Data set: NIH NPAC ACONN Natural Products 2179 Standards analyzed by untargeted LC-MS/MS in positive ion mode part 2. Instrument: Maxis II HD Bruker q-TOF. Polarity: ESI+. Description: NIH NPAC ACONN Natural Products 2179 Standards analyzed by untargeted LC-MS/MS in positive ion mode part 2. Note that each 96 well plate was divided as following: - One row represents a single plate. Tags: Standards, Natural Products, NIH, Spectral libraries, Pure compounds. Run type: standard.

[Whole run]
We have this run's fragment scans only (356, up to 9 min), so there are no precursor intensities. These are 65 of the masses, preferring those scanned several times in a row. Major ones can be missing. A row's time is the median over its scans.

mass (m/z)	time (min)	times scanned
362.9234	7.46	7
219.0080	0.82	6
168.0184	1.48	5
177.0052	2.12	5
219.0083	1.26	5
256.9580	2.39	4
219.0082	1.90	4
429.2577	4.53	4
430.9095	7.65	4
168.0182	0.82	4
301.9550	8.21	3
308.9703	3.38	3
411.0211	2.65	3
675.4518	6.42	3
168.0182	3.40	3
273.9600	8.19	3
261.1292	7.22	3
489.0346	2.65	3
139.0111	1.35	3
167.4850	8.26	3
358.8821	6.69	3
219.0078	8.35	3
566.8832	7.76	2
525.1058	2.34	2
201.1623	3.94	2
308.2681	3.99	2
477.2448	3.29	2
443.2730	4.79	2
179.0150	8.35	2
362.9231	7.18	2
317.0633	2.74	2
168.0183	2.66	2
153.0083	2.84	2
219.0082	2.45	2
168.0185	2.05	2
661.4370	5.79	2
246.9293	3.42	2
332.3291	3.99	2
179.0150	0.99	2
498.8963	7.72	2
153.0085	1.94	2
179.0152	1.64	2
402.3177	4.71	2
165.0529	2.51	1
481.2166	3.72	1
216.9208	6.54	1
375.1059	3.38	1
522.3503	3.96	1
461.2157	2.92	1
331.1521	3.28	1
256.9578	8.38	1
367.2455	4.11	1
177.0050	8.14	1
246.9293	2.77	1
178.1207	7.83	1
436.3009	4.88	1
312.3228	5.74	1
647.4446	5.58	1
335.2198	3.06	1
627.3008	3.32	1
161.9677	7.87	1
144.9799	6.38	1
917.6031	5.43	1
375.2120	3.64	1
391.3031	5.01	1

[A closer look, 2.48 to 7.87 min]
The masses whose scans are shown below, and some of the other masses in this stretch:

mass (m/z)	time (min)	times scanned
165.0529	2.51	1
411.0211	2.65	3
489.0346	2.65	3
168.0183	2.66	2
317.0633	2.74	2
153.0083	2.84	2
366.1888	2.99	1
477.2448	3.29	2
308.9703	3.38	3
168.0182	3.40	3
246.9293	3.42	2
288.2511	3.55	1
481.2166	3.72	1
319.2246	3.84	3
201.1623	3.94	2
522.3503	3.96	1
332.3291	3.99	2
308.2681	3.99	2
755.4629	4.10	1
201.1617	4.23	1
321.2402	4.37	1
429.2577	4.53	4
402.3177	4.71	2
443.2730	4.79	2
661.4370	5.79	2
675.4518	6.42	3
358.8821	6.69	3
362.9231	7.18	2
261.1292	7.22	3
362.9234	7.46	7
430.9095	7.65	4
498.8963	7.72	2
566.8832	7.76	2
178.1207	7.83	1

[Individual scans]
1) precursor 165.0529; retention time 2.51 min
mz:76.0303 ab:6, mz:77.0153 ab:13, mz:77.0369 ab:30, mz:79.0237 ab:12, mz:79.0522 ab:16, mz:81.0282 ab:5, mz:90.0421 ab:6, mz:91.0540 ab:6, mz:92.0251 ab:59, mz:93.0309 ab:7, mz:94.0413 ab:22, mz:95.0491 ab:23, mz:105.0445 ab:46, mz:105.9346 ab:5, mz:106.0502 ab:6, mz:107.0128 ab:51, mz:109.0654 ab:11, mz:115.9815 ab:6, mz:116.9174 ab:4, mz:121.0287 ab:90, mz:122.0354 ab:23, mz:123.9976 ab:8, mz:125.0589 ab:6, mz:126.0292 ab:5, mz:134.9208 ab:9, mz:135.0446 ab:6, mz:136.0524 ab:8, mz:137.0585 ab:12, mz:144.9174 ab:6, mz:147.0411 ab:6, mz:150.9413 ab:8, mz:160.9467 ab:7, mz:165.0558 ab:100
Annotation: The ion is C9H9O3+.

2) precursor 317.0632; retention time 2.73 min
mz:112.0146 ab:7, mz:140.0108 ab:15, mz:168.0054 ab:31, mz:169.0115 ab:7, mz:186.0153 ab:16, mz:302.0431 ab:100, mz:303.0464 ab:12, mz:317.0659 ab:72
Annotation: The ion is C16H13O7+.

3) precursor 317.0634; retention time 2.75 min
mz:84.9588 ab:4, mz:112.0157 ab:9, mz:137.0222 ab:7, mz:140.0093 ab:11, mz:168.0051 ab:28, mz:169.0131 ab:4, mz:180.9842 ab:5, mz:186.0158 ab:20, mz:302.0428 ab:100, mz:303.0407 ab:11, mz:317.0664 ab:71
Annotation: The ion is C16H13O7+.

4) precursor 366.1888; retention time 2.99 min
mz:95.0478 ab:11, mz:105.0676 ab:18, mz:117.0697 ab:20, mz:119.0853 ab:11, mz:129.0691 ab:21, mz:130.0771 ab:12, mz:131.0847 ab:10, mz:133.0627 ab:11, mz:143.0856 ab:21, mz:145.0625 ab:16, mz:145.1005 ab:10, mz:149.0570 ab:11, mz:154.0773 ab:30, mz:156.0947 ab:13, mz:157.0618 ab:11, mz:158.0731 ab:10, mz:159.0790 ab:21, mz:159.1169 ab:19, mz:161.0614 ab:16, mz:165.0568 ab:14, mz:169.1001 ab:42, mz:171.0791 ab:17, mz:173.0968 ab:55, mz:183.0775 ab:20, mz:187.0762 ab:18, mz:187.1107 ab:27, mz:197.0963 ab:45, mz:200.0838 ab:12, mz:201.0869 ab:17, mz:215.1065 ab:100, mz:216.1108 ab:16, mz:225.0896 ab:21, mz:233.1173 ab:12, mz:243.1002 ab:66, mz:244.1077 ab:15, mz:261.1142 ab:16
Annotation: Likely formula C19H24O6 ([M+NH4]+, ion C19H28NO6+).

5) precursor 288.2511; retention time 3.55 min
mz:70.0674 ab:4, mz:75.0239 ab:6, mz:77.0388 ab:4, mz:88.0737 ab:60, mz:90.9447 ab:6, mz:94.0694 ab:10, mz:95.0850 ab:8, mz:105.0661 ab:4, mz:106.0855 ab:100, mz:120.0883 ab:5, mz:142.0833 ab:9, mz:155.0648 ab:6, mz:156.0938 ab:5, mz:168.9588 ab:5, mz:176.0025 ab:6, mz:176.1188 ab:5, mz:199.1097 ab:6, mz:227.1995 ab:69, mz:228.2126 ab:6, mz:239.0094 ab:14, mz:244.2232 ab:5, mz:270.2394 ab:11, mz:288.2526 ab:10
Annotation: Lauryl diethanolamide, CCCCCCCCCCCC(=O)N(CCO)CCO or a close isomer (C16H33NO3, [M+H]+).
Chance of each structure for C16H33NO3 [M+H]+:
  Lauryl diethanolamide, CCCCCCCCCCCC(=O)N(CCO)CCO: 15%
  something else: 85%

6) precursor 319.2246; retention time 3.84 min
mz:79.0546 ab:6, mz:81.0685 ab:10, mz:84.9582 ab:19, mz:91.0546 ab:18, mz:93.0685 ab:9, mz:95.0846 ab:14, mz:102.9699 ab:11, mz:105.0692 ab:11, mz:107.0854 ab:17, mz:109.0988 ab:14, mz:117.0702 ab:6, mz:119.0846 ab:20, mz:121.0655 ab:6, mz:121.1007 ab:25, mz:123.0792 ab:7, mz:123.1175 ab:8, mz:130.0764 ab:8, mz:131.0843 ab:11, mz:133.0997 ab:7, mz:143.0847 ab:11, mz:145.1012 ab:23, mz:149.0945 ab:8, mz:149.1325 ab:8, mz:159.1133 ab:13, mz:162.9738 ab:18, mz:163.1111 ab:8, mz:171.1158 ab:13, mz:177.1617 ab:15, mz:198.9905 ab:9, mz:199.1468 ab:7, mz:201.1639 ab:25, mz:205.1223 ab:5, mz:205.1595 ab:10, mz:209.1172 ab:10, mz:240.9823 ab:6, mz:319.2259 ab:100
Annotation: The ion is C20H31O3+.

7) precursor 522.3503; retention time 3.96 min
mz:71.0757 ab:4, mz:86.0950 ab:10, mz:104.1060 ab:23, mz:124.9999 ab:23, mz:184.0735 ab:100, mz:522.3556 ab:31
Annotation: The ion is C26H53NO7P+.

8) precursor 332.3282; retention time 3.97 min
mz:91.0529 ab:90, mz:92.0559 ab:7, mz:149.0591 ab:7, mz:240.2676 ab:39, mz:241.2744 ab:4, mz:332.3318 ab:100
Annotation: The ion is C23H42N+. Class: Benzene and substituted derivatives.

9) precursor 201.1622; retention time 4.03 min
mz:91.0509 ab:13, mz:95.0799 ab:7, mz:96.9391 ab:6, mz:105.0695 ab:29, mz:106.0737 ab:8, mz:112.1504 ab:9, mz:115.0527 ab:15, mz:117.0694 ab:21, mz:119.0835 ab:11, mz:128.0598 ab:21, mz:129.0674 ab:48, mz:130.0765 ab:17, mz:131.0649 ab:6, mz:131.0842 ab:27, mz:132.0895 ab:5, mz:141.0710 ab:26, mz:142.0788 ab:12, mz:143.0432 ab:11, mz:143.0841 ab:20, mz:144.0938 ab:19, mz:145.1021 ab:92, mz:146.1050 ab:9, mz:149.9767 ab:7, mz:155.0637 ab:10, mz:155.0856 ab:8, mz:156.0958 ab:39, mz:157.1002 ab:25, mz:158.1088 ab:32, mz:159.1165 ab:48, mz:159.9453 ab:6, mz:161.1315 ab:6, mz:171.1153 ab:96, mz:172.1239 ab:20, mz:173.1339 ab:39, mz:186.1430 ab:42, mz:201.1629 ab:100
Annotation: The ion is C15H21+.

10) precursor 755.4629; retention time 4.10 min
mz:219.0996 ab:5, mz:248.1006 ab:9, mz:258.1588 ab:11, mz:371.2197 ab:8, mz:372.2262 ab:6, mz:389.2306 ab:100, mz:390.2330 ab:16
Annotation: The ion is C42H68NaO10+.

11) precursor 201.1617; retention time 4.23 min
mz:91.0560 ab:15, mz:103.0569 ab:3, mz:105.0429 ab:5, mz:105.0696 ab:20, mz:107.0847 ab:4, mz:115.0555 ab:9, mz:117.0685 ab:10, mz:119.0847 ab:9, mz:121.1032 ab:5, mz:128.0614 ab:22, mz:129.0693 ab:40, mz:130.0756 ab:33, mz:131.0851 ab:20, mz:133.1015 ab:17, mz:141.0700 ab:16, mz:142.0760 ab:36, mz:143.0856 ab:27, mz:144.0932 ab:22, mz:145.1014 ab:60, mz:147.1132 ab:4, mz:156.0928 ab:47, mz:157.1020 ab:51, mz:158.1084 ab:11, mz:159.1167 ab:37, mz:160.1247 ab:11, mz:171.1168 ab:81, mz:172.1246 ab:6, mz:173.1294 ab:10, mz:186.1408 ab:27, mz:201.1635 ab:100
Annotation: The ion is C15H21+.

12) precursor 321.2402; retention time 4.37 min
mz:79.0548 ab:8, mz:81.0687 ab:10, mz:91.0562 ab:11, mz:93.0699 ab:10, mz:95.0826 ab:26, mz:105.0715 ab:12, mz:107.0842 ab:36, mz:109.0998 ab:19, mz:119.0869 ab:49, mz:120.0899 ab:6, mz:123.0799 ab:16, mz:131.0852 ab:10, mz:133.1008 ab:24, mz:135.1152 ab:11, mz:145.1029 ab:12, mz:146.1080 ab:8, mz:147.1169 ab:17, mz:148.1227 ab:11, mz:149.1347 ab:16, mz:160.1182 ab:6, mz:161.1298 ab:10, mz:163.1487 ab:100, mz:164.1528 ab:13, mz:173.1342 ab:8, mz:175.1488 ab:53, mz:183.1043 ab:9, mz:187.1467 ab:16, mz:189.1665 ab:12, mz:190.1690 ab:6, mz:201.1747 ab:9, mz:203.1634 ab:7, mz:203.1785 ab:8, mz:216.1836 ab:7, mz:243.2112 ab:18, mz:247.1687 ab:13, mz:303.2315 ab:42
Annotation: The ion is C20H33O3+.
Chance of each structure for C20H32O3 [M+H]+:
  Grindelic acid, CC1=CCC2C(C)(C)CCCC2(C)C12CCC(C)(CC(=O)O)O2: 14%
  something else: 86%

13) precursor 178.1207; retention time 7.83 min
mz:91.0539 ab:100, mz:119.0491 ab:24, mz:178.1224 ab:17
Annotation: The ion is C11H16NO+.
Chance of each structure for C11H16NO [M]+:
  (2-formylphenyl)methyl-trimethylazanium, C[N+](C)(C)Cc1ccccc1C=O: 21%
  (4-formylphenyl)methyl-trimethylazanium, C[N+](C)(C)Cc1ccc(C=O)cc1: 21%
  trimethyl-(2-oxo-1-phenylethyl)azanium, C[N+](C)(C)C(C=O)c1ccccc1: 5%
  trimethyl(phenacyl)azanium, C[N+](C)(C)CC(=O)c1ccccc1: 5%
  something else: 48%

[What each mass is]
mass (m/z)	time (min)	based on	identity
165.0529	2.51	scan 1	C9H9O3+
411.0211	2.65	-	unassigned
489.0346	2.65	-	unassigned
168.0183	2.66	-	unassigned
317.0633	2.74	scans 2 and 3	C16H13O7+
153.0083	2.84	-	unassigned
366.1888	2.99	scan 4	probably C19H24O6 [M+NH4]+
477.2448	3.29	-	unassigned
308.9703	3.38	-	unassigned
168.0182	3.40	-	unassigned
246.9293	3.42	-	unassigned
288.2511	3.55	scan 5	Lauryl diethanolamide or an isomer, C16H33NO3 [M+H]+, usually a lab contaminant
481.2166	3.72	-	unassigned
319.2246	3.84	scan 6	C20H31O3+
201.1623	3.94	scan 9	C15H21+
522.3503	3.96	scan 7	C26H53NO7P+
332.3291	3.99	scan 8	C23H42N+
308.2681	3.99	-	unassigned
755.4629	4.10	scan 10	C42H68NaO10+
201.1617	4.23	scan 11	C15H21+
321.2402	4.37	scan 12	C20H33O3+
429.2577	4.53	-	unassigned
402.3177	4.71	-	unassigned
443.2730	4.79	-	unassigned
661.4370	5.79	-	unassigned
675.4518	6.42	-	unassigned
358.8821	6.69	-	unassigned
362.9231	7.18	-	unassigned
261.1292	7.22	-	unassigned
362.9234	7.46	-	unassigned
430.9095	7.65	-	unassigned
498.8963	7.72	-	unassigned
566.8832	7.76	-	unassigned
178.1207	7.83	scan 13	C11H16NO+